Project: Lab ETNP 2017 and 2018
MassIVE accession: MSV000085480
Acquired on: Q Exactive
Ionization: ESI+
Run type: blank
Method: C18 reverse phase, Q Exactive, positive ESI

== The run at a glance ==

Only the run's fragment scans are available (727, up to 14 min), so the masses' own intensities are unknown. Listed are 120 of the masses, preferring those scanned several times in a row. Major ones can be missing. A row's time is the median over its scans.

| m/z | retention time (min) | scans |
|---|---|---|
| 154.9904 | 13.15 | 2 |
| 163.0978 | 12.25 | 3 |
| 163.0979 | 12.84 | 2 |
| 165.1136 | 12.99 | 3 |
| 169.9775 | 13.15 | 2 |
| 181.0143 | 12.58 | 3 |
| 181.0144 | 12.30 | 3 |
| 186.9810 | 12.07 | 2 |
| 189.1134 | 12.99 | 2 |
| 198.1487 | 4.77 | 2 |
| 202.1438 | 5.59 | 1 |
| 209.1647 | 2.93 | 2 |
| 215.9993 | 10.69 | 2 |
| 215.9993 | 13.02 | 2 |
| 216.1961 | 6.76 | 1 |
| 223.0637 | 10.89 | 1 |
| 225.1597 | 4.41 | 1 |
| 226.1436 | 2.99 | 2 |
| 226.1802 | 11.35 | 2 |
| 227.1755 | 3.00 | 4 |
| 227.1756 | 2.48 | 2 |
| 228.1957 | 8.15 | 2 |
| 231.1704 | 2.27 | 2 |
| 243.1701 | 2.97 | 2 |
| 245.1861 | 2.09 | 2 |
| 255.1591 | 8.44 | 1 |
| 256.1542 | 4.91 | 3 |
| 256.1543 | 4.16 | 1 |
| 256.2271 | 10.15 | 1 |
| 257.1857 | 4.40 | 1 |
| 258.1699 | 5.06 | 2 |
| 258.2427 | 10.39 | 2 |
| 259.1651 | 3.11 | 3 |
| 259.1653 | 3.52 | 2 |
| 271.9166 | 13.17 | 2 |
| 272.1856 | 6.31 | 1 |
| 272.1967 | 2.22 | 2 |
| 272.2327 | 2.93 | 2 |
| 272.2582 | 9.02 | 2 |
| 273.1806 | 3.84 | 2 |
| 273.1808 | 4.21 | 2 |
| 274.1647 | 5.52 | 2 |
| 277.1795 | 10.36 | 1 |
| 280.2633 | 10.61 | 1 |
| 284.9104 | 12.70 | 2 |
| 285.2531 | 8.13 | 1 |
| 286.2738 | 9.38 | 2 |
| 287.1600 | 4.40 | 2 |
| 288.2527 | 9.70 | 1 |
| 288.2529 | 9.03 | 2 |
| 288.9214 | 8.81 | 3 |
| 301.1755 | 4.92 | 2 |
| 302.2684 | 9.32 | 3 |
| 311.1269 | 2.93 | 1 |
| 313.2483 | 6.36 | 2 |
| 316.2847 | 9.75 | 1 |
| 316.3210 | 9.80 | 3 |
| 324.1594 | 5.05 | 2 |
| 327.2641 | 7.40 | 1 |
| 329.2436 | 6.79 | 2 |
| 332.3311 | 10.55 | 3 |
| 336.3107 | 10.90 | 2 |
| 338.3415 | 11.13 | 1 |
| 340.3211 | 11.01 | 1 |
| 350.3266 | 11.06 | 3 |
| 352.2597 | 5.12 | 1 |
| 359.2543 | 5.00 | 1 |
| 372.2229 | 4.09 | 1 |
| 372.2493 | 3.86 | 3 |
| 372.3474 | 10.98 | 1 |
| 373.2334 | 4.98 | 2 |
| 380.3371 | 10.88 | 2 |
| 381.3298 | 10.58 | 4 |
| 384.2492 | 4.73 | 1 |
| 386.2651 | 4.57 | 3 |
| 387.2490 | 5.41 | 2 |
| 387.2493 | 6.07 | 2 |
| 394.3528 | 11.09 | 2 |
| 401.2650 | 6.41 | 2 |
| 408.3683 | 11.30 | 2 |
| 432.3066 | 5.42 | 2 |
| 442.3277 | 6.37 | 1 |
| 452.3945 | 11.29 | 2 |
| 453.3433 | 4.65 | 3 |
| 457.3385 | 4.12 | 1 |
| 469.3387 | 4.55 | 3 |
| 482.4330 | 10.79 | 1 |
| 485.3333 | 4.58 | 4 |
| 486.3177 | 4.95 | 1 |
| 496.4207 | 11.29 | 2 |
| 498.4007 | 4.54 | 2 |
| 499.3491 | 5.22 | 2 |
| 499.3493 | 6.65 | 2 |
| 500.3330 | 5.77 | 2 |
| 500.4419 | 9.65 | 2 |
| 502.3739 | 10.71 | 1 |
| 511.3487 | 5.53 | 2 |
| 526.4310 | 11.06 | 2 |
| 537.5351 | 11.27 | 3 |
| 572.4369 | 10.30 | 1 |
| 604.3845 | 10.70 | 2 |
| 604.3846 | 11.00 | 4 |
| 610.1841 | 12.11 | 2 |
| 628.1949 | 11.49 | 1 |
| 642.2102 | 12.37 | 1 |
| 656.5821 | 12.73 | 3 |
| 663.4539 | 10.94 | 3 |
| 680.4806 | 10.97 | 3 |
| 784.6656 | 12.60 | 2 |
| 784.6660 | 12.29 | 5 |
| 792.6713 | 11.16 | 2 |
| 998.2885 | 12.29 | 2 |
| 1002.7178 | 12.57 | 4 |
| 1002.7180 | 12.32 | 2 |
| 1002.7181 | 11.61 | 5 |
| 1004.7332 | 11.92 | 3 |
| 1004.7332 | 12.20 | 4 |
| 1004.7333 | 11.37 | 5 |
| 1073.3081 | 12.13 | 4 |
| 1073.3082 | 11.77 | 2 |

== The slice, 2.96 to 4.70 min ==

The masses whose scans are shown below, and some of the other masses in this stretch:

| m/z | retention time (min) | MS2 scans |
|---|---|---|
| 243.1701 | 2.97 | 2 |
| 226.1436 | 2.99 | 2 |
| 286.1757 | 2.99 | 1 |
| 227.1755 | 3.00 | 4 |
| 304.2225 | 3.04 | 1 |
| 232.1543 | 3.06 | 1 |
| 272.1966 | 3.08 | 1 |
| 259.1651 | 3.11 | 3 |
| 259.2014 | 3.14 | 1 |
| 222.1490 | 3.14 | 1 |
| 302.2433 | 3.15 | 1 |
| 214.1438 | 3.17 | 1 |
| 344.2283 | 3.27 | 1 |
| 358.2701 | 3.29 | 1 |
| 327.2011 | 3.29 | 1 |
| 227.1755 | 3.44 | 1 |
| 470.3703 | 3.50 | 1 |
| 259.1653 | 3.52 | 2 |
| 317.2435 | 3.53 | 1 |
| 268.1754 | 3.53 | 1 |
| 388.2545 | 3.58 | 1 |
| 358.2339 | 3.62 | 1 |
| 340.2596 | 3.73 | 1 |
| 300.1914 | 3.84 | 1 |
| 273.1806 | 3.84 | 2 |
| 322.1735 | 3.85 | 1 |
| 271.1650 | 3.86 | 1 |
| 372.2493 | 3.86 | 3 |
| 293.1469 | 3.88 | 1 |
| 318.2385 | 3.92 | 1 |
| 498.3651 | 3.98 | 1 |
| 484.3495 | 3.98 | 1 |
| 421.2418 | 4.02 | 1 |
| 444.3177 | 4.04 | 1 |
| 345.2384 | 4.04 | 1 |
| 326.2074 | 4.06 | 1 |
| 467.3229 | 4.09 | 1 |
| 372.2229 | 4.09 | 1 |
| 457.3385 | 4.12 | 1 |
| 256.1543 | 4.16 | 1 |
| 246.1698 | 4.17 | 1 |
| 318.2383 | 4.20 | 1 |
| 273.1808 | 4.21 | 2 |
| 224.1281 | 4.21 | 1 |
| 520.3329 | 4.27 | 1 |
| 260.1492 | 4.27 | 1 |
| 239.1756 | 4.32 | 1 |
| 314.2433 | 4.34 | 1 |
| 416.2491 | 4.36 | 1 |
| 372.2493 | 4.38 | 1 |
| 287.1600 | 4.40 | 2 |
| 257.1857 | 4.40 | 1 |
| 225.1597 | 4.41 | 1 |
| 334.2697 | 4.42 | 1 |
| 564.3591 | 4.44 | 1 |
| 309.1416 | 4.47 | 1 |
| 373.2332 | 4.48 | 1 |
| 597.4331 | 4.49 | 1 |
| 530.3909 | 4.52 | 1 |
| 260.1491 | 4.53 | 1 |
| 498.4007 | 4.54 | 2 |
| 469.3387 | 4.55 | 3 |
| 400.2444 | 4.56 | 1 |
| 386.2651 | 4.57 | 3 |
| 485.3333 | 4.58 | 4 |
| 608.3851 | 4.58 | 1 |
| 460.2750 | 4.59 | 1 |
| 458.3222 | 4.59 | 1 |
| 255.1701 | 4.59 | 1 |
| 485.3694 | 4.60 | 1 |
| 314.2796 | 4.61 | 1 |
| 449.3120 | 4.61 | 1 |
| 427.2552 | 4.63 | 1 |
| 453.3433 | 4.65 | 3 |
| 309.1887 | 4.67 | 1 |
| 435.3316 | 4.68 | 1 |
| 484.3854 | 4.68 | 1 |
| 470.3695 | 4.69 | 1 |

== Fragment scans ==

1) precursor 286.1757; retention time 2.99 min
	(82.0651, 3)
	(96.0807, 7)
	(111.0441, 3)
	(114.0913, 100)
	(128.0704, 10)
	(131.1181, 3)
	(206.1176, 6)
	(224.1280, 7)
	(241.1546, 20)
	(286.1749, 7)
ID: Mass differences fit CH3NO to 241.1546. Tentative formulas, best first: C13H24N3O4+, score 0.75. The first would be C13H23N3O4 as [M+H]+. Assuming C13H24N3O4+: assigned product ions: 241.1546 C12H21N2O3+, 224.1280 C12H18NO3+, 206.1176 C12H16NO2+, 128.0704 C6H10NO2+, 114.0913 C6H12NO+, 96.0807 C6H10N+. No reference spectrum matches.

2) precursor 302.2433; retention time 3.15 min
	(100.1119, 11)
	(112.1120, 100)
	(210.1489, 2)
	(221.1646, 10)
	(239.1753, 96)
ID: Tentative formulas, best first: C15H32N3O3+, score 0.76. The first would be C15H31N3O3 as [M+H]+. Assuming C15H32N3O3+: peaks explained: 239.1753 C13H23N2O2+, 221.1646 C13H21N2O+, 112.1120 C7H14N+, 100.1119 C6H14N+. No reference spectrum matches.

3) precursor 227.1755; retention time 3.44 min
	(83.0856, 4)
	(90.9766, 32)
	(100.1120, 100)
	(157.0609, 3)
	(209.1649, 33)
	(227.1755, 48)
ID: C12H23N2O2+; most likely C12H22N2O2 as [M+H]+. No structure assigned.
Peak assignments: 100.1120 C6H14N+; 209.1649 C12H21N2O+; 227.1755 precursor
Possible structures for C12H22N2O2 [M+H]+ (probability): 1,8-diazacyclotetradecane-2,7-dione, O=C1CCCCC(=O)NCCCCCCN1 (52%); other (48%)

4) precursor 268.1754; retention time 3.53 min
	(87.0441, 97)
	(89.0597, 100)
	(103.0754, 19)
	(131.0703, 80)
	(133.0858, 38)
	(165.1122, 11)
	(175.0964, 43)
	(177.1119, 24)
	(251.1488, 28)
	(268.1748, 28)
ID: C11H26NO6+; most likely C11H22O6 as [M+NH4]+. No structure assigned.
Peak assignments: 87.0441 C4H7O2+; 89.0597 C4H9O2+; 103.0754 C5H11O2+; 131.0703 C6H11O3+; 133.0858 C6H13O3+; 165.1122 C7H17O4+; 175.0964 C8H15O4+; 177.1119 C8H17O4+; 251.1488 C11H23O6+; 268.1748 precursor
Possible structures for C11H22O6 [M+NH4]+ (probability): COCCOCCOCCOCCOCC=O (22%); methyl 3-[2-[2-(2-methoxyethoxy)ethoxy]ethoxy]propanoate, COCCOCCOCCOCCC(=O)OC (14%); other (64%)

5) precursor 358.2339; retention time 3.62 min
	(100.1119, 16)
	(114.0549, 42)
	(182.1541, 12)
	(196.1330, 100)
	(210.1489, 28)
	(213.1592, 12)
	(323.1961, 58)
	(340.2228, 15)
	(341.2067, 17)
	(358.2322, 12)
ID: C17H32N3O5+; most likely C17H31N3O5 as [M+H]+. No structure assigned.
Peak assignments: 100.1119 C6H14N+; 114.0549 C5H8NO2+; 182.1541 C11H20NO+; 196.1330 C11H18NO2+; 210.1489 C12H20NO2+; 213.1592 C11H21N2O2+; 323.1961 C17H27N2O4+; 340.2228 C17H30N3O4+; 341.2067 C17H29N2O5+; 358.2322 precursor

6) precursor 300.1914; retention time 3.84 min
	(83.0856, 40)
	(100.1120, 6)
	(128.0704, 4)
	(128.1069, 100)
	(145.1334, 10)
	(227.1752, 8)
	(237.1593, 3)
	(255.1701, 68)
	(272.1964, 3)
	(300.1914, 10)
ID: Tentative composition C14H26N3O4+.
Peak assignments: 83.0856 C6H11+; 100.1120 C6H14N+; 128.1069 C7H14NO+; 145.1334 C7H17N2O+; 227.1752 C12H23N2O2+; 255.1701 C13H23N2O3+; 300.1914 precursor

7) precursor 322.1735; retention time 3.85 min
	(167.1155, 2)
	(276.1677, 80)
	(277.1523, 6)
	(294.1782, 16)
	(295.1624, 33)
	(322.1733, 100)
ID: C14H25N3NaO4+; most likely C14H25N3O4 as [M+Na]+. No structure assigned.
Peak assignments: 276.1677 C13H23N3NaO2+; 277.1523 C13H22N2NaO3+; 294.1782 C13H25N3NaO3+; 295.1624 C13H24N2NaO4+; 322.1733 precursor

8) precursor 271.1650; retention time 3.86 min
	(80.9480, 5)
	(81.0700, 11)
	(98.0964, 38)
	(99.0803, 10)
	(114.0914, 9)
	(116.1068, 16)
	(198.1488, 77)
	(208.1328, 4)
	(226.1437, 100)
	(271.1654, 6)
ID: Level 4: C13H22N2O4 | [M+H]+.
Peak assignments: 81.0700 C6H9+; 98.0964 C6H12N+; 99.0803 C6H11O+; 114.0914 C6H12NO+; 116.1068 C6H14NO+; 198.1488 C11H20NO2+; 226.1437 C12H20NO3+; 271.1654 precursor

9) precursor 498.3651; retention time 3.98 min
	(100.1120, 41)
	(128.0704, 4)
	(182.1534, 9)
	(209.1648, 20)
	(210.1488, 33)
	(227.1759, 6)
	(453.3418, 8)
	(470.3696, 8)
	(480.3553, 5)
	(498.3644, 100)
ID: C25H48N5O5+; most likely C25H47N5O5 as [M+H]+. No structure assigned.
Peak assignments: 100.1120 C6H14N+; 128.0704 C6H10NO2+; 182.1534 C11H20NO+; 209.1648 C12H21N2O+; 210.1488 C12H20NO2+; 227.1759 C12H23N2O2+; 453.3418 C24H45N4O4+; 470.3696 C24H48N5O4+; 480.3553 C25H46N5O4+; 498.3644 precursor

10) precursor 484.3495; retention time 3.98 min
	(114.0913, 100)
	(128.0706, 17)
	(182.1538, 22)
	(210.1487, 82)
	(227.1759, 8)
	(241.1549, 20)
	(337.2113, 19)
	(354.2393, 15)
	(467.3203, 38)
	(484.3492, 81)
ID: C24H46N5O5+; most likely C24H45N5O5 as [M+H]+. No structure assigned.
Peak assignments: 114.0913 C6H12NO+; 128.0706 C6H10NO2+; 182.1538 C11H20NO+; 210.1487 C12H20NO2+; 227.1759 C12H23N2O2+; 241.1549 C12H21N2O3+; 337.2113 C18H29N2O4+; 354.2393 C18H32N3O4+; 484.3492 precursor

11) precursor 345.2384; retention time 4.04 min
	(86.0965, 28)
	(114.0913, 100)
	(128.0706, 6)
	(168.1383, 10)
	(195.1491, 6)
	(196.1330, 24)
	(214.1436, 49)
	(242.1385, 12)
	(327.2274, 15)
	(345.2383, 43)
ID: C17H33N2O5+; most likely C17H32N2O5 as [M+H]+. No structure assigned. Class: Fatty Acyls.
Peak assignments: 86.0965 C5H12N+; 114.0913 C6H12NO+; 128.0706 C6H10NO2+; 168.1383 C10H18NO+; 195.1491 C11H19N2O+; 196.1330 C11H18NO2+; 214.1436 C11H20NO3+; 242.1385 C12H20NO4+; 327.2274 C17H31N2O4+; 345.2383 precursor

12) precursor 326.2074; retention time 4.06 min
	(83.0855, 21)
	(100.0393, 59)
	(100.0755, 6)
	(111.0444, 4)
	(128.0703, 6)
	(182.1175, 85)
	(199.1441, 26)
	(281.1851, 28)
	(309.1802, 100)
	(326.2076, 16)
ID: The ion is C16H28N3O4+. Class: Carboxylic acids and derivatives.
Peak assignments: 83.0855 C6H11+; 100.0393 C4H6NO2+; 100.0755 C5H10NO+; 111.0444 C6H7O2+; 128.0703 C6H10NO2+; 182.1175 C10H16NO2+; 199.1441 C10H19N2O2+; 281.1851 C15H25N2O3+; 309.1802 C16H25N2O4+; 326.2076 precursor

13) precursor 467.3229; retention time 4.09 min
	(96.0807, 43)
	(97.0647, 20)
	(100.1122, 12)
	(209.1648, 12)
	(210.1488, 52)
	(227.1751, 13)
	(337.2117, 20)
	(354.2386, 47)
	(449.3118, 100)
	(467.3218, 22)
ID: C24H43N4O5+; most likely C24H42N4O5 as [M+H]+. No structure assigned. Class: Lactams.
Peak assignments: 96.0807 C6H10N+; 97.0647 C6H9O+; 100.1122 C6H14N+; 209.1648 C12H21N2O+; 210.1488 C12H20NO2+; 227.1751 C12H23N2O2+; 337.2117 C18H29N2O4+; 354.2386 C18H32N3O4+; 449.3118 C24H41N4O4+; 467.3218 precursor

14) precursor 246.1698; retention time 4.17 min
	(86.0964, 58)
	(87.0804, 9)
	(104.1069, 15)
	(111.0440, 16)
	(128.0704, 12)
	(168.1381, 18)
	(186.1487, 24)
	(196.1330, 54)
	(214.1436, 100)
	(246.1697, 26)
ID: The ion is C12H24NO4+.
Peak assignments: 86.0964 C5H12N+; 87.0804 C5H11O+; 104.1069 C5H14NO+; 111.0440 C6H7O2+; 128.0704 C6H10NO2+; 168.1381 C10H18NO+; 186.1487 C10H20NO2+; 196.1330 C11H18NO2+; 214.1436 C11H20NO3+; 246.1697 precursor

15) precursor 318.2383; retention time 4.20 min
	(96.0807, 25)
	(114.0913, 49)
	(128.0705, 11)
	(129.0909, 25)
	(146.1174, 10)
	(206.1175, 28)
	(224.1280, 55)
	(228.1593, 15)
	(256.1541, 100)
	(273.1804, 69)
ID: Mass differences fit C2H7N to 273.1804. By mass alone: 146.1174 C7H16NO2+, 129.0909 C7H13O2+, 128.0705 C6H10NO2+, 114.0913 C6H12NO+, 96.0807 C6H10N+. Tentative formulas, best first: C15H32N3O4+, score 0.15. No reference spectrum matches.

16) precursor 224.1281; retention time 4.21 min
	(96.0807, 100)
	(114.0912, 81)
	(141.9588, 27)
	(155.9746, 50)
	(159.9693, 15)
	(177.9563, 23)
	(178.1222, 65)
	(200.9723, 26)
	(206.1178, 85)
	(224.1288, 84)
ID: The ion is C12H18NO3+.
Peak assignments: 96.0807 C6H10N+; 114.0912 C6H12NO+; 178.1222 C11H16NO+; 206.1178 C12H16NO2+; 224.1288 precursor

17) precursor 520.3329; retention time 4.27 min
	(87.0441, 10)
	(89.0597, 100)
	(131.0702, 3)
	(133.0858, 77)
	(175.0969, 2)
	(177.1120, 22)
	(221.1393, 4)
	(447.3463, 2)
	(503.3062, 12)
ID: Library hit: undecaethylene glycol; C22H46O12; [M+NH4]+; OCCOCCOCCOCCOCCOCCOCCOCCOCCOCCOCCO.
Peak assignments: 87.0441 C4H7O2+; 89.0597 C4H9O2+; 131.0702 C6H11O3+; 133.0858 C6H13O3+; 175.0969 C8H15O4+; 177.1120 C8H17O4+; 503.3062 C22H47O12+

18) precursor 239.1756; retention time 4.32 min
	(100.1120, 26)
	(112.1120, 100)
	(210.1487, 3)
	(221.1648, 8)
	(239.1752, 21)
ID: C13H23N2O2+; most likely C13H22N2O2 as [M+H]+. No structure assigned.
Peak assignments: 100.1120 C6H14N+; 112.1120 C7H14N+; 221.1648 C13H21N2O+; 239.1752 precursor

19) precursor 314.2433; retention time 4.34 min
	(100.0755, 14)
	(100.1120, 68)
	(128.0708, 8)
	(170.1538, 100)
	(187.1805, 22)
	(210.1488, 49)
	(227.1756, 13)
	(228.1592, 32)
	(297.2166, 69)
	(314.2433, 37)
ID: C16H32N3O3+; most likely C16H31N3O3 as [M+H]+. No structure assigned. Class: Fatty Acyls.
Peak assignments: 100.0755 C5H10NO+; 100.1120 C6H14N+; 128.0708 C6H10NO2+; 170.1538 C10H20NO+; 187.1805 C10H23N2O+; 210.1488 C12H20NO2+; 227.1756 C12H23N2O2+; 228.1592 C12H22NO3+; 297.2166 C16H29N2O3+; 314.2433 precursor

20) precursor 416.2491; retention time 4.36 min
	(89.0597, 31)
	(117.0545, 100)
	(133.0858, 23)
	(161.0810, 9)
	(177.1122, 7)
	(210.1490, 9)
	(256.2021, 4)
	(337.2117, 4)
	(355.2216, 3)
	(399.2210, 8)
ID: [M+NH4]+ of C17H34O10; a weak lead is COC(=O)COCCOCCOCCOCCOCCOCCOCCO or something close to it. Class: Carboxylic acids and derivatives.
Peak assignments: 89.0597 C4H9O2+; 117.0545 C5H9O3+; 133.0858 C6H13O3+; 161.0810 C7H13O4+; 177.1122 C8H17O4+; 210.1490 C12H20NO2+; 399.2210 C17H35O10+
Possible structures for C17H34O10 [M+NH4]+ (probability): COC(=O)COCCOCCOCCOCCOCCOCCOCCO (38%); other (62%)

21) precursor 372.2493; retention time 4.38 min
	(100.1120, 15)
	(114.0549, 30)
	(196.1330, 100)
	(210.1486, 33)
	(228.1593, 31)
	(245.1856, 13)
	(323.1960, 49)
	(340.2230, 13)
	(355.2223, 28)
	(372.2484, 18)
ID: C18H34N3O5+; most likely C18H33N3O5 as [M+H]+. No structure assigned.
Peak assignments: 100.1120 C6H14N+; 114.0549 C5H8NO2+; 196.1330 C11H18NO2+; 210.1486 C12H20NO2+; 228.1593 C12H22NO3+; 245.1856 C12H25N2O3+; 323.1960 C17H27N2O4+; 340.2230 C17H30N3O4+; 355.2223 C18H31N2O5+; 372.2484 precursor

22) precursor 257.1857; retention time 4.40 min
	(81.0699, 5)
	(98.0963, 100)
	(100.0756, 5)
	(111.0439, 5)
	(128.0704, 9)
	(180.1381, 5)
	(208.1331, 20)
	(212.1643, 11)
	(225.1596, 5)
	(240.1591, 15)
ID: C13H25N2O3+; most likely C13H24N2O3 as [M+H]+. No structure assigned.
Peak assignments: 81.0699 C6H9+; 98.0963 C6H12N+; 100.0756 C5H10NO+; 111.0439 C6H7O2+; 128.0704 C6H10NO2+; 180.1381 C11H18NO+; 208.1331 C12H18NO2+; 212.1643 C12H22NO2+; 225.1596 C12H21N2O2+; 240.1591 C13H22NO3+

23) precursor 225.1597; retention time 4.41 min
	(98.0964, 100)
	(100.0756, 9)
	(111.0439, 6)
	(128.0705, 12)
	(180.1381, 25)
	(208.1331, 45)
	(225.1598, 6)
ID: The ion is C12H21N2O2+.
Peak assignments: 98.0964 C6H12N+; 100.0756 C5H10NO+; 111.0439 C6H7O2+; 128.0705 C6H10NO2+; 180.1381 C11H18NO+; 208.1331 C12H18NO2+; 225.1598 precursor

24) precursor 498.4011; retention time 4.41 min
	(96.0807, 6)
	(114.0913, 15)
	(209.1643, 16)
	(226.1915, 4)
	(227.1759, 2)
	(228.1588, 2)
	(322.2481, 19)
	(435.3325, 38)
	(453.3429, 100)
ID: Mass differences fit C2H7N to 453.3429. By mass alone: 114.0913 C6H12NO+, 96.0807 C6H10N+. Formula: undetermined. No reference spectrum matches.

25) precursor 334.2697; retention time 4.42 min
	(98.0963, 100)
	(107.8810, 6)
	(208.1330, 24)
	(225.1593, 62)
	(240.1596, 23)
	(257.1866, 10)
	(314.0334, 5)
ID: By mass alone: 98.0963 C6H12N+. Tentative formulas, best first: C16H36N3O4+, score 0.09. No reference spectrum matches.

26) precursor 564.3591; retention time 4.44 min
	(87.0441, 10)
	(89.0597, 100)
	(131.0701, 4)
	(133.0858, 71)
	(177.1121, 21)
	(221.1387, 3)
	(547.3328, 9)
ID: dodecaethylene glycol, C24H50O13, [M+NH4]+, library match (level 2). SMILES C(COCCOCCOCCOCCOCCOCCO)OCCOCCOCCOCCOCCO.
Peak assignments: 87.0441 C4H7O2+; 89.0597 C4H9O2+; 131.0701 C6H11O3+; 133.0858 C6H13O3+; 177.1121 C8H17O4+; 221.1387 C10H21O5+; 547.3328 C24H51O13+

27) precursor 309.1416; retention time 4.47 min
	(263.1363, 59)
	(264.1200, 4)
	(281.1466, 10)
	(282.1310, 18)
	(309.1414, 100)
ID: C13H22N2NaO5+; most likely C13H22N2O5 as [M+Na]+. No structure assigned. Class: Carboxylic acids and derivatives. Another ion of the same compound would help confirm this.
Peak assignments: 263.1363 C12H20N2NaO3+; 264.1200 C12H19NNaO4+; 281.1466 C12H22N2NaO4+; 282.1310 C12H21NNaO5+; 309.1414 precursor

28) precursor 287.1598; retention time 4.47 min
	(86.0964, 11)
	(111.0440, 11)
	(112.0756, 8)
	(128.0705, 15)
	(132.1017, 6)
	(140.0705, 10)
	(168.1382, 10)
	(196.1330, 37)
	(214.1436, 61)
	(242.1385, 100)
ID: Appears at about the same time as scan 27, and together they fit one molecule, C13H22N2O5, as [M+Na]+ there and [M+H]+ here. That would make the ion C13H23N2O5+.
Peak assignments: 86.0964 C5H12N+; 111.0440 C6H7O2+; 112.0756 C6H10NO+; 128.0705 C6H10NO2+; 132.1017 C6H14NO2+; 140.0705 C7H10NO2+; 168.1382 C10H18NO+; 196.1330 C11H18NO2+; 214.1436 C11H20NO3+; 242.1385 C12H20NO4+

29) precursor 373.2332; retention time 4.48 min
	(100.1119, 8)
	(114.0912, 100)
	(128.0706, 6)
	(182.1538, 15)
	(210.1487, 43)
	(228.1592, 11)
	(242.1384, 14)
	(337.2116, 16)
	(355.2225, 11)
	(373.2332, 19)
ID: C18H33N2O6+; most likely C18H32N2O6 as [M+H]+. No structure assigned. Class: Carboxylic acids and derivatives.
Peak assignments: 100.1119 C6H14N+; 114.0912 C6H12NO+; 128.0706 C6H10NO2+; 182.1538 C11H20NO+; 210.1487 C12H20NO2+; 228.1592 C12H22NO3+; 242.1384 C12H20NO4+; 337.2116 C18H29N2O4+; 355.2225 C18H31N2O5+; 373.2332 precursor
Possible structures for C18H32N2O6 [M+H]+ (probability): O=C(O)CCCCCNC(=O)CCCCC(=O)NCCCCCC(=O)O (18%); O=C(O)CCCCCNC(=O)CCCCCNC(=O)CCCCC(=O)O (in silico) (15%); other (67%)

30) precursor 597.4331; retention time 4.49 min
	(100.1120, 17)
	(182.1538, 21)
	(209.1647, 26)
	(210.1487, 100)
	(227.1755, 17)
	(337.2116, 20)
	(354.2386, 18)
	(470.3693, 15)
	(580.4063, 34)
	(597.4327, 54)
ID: C30H57N6O6+; most likely C30H56N6O6 as [M+H]+. No structure assigned.
Peak assignments: 100.1120 C6H14N+; 182.1538 C11H20NO+; 209.1647 C12H21N2O+; 210.1487 C12H20NO2+; 227.1755 C12H23N2O2+; 337.2116 C18H29N2O4+; 354.2386 C18H32N3O4+; 470.3693 C24H48N5O4+; 580.4063 C30H54N5O6+; 597.4327 precursor
Possible structures for C30H56N6O6 [M+H]+ (probability): NC(=O)CCCCC(=O)NCCCCCCNC(=O)CCCCC(=O)NCCCCCCNC(=O)CCCCC(N)=O (in silico) (14%); other (86%)

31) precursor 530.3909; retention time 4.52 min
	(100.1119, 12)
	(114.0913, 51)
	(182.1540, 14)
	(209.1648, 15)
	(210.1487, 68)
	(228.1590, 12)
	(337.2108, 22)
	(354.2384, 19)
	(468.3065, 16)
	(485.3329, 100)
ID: Mass differences fit C2H7N to 485.3329. By mass alone: 114.0913 C6H12NO+, 100.1119 C6H14N+. Formula: undetermined. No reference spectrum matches.

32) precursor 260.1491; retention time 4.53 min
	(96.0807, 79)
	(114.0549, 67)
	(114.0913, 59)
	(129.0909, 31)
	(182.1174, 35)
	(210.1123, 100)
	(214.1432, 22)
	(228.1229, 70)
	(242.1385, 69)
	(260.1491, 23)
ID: C12H22NO5+; most likely C12H21NO5 as [M+H]+. No structure assigned.
Peak assignments: 96.0807 C6H10N+; 114.0549 C5H8NO2+; 114.0913 C6H12NO+; 129.0909 C7H13O2+; 182.1174 C10H16NO2+; 210.1123 C11H16NO3+; 214.1432 C11H20NO3+; 228.1229 C11H18NO4+; 242.1385 C12H20NO4+; 260.1491 precursor
Possible structures for C12H21NO5 [M+H]+ (probability): COC(=O)CCCCCNC(=O)CCCC(=O)O (in silico) (15%); 6-(5-carboxypentylamino)-6-oxohexanoic acid, O=C(O)CCCCCNC(=O)CCCCC(=O)O (5%); other (80%)

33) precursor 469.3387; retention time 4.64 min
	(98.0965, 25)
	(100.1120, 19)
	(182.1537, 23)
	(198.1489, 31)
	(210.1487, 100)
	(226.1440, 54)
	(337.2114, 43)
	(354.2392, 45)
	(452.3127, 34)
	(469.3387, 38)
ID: C24H45N4O5+; most likely C24H44N4O5 as [M+H]+. No structure assigned. Class: Fatty Acyls.
Peak assignments: 98.0965 C6H12N+; 100.1120 C6H14N+; 182.1537 C11H20NO+; 198.1489 C11H20NO2+; 210.1487 C12H20NO2+; 226.1440 C12H20NO3+; 337.2114 C18H29N2O4+; 354.2392 C18H32N3O4+; 452.3127 C24H42N3O5+; 469.3387 precursor

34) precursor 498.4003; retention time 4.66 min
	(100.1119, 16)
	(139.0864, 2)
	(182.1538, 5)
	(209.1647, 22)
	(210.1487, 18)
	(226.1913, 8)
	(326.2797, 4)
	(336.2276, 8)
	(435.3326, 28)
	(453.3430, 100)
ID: Tentative composition C25H56NO8+. This spectrum alone may not be enough to confirm it.
Peak assignments: 182.1538 C11H20NO+; 210.1487 C12H20NO2+; 435.3326 C23H47O7+; 453.3430 C23H49O8+
Possible structures for C25H52O8 [M+NH4]+ (probability): CCCCCCCCCCCOCCOCCOCCOCCOCCOCCOCCO (35%); other (65%)

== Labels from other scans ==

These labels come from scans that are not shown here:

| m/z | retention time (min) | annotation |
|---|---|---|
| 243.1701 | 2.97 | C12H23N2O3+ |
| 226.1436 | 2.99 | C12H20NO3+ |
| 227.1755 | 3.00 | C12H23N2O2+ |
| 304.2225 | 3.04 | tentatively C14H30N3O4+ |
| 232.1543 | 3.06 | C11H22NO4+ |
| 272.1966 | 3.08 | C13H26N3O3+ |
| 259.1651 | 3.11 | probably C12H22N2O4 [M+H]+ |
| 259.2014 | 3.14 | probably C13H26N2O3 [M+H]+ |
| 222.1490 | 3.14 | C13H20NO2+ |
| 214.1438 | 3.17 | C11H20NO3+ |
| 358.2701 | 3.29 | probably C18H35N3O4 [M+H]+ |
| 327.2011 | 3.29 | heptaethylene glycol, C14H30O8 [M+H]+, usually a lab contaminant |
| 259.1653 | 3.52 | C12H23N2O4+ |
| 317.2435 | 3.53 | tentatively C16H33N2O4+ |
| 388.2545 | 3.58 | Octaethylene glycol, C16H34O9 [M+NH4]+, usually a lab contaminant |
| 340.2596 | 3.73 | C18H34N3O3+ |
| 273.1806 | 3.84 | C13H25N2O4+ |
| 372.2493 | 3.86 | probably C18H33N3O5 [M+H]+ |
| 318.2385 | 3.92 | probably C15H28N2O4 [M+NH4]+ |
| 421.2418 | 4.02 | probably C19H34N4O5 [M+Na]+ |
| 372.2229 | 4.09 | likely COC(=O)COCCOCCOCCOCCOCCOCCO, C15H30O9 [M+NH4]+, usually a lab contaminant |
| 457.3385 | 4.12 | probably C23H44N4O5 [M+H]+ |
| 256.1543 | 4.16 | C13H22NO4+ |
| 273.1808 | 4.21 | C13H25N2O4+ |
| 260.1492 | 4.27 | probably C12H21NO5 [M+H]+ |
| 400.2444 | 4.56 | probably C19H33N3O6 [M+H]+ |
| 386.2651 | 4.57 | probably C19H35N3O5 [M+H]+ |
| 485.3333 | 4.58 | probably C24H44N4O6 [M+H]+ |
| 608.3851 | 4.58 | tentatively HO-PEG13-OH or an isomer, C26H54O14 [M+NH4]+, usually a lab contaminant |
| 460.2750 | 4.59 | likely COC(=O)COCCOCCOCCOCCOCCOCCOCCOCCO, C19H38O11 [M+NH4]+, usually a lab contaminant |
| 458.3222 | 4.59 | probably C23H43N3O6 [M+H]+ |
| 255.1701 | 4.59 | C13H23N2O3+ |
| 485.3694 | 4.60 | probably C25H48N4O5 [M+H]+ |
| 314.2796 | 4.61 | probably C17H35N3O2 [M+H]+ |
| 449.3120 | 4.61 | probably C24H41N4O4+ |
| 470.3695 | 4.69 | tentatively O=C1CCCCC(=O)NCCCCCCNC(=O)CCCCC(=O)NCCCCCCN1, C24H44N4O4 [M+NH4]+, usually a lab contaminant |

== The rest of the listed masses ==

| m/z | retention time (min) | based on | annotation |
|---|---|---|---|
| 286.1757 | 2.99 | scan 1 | unassigned |
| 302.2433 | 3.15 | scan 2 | unassigned |
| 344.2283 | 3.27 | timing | probably [M+NH4]+ of the molecule that gives 327.2011 (heptaethylene glycol), usually a lab contaminant |
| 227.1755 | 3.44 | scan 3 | probably C12H22N2O2 [M+H]+ |
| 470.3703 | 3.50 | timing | probably [2M+NH4]+ of the molecule that gives 227.1755 (C12H22N2O2) |
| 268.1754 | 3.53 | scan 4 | probably C11H22O6 [M+NH4]+ |
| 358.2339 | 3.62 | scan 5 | probably C17H31N3O5 [M+H]+ |
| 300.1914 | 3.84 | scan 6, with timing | probably [M+H]+ of the molecule that gives 322.1735 (C14H25N3O4) |
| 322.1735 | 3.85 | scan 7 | probably C14H25N3O4 [M+Na]+ |
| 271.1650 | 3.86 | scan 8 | probably C13H22N2O4 [M+H]+ |
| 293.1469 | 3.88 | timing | probably [M+Na]+ of the molecule that gives 271.1650 (C13H22N2O4) |
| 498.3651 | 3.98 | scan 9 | probably C25H47N5O5 [M+H]+ |
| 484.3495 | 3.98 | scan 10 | probably C24H45N5O5 [M+H]+ |
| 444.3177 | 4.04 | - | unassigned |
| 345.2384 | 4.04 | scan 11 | probably C17H32N2O5 [M+H]+ |
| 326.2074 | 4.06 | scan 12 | C16H28N3O4+ |
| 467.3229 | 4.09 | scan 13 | probably C24H42N4O5 [M+H]+ |
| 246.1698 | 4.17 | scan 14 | C12H24NO4+ |
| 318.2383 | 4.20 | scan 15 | unassigned |
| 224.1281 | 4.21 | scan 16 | C12H18NO3+ |
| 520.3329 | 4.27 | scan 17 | putatively undecaethylene glycol, C22H46O12 [M+NH4]+, usually a lab contaminant |
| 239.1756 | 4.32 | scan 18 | probably C13H22N2O2 [M+H]+ |
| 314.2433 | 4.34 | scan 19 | probably C16H31N3O3 [M+H]+ |
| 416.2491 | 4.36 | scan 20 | tentatively COC(=O)COCCOCCOCCOCCOCCOCCOCCO or an isomer, C17H34O10 [M+NH4]+, usually a lab contaminant |
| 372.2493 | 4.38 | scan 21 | probably C18H33N3O5 [M+H]+ |
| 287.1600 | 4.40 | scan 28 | probably C13H22N2O5 [M+H]+ |
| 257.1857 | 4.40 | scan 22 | probably C13H24N2O3 [M+H]+ |
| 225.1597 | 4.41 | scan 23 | C12H21N2O2+ |
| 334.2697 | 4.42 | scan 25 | unassigned |
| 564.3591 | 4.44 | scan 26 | putatively dodecaethylene glycol, C24H50O13 [M+NH4]+, usually a lab contaminant |
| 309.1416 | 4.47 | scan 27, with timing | probably [M+Na]+ of the molecule that gives 287.1600 (C13H22N2O5) |
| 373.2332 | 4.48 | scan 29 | probably C18H32N2O6 [M+H]+ |
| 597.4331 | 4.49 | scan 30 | probably C30H56N6O6 [M+H]+ |
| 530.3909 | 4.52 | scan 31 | unassigned |
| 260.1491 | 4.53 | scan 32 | probably C12H21NO5 [M+H]+ |
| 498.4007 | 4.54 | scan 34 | tentatively C25H56NO8+ |
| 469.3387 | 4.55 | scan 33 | probably C24H44N4O5 [M+H]+ |
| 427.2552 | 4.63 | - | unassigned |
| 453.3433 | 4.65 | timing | probably [M+H]+ of the molecule that gives 470.3695 (tentatively O=C1CCCCC(=O)NCCCCCCNC(=O)CCCCC(=O)NCCCCCCN1), usually a lab contaminant |
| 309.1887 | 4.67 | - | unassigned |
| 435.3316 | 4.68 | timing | probably [M+H-H2O]+ of the molecule that gives 470.3695 (tentatively O=C1CCCCC(=O)NCCCCCCNC(=O)CCCCC(=O)NCCCCCCN1), usually a lab contaminant |
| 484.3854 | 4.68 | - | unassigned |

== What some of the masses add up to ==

- At 3.29 min, 2 masses probably come from one molecule, heptaethylene glycol (C14H30O8), usually a lab contaminant: 327.2011 [M+H]+ and 344.2283 [M+NH4]+.
- At 3.44 min, 2 masses probably come from one molecule, C12H22N2O2: 227.1755 [M+H]+ and 470.3703 [2M+NH4]+.
- At 3.85 min, 2 masses probably come from one molecule, C14H25N3O4: 322.1735 [M+Na]+ and 300.1914 [M+H]+.
- At 3.86 min, 2 masses probably come from one molecule, C13H22N2O4: 271.1650 [M+H]+ and 293.1469 [M+Na]+.
- At 4.40 min, 2 masses probably come from one molecule, C13H22N2O5: 287.1600 [M+H]+ and 309.1416 [M+Na]+.
- At 4.69 min, 3 masses probably come from one molecule, tentatively O=C1CCCCC(=O)NCCCCCCNC(=O)CCCCC(=O)NCCCCCCN1 (C24H44N4O4), usually a lab contaminant: 470.3695 [M+NH4]+, 453.3433 [M+H]+ and 435.3316 [M+H-H2O]+.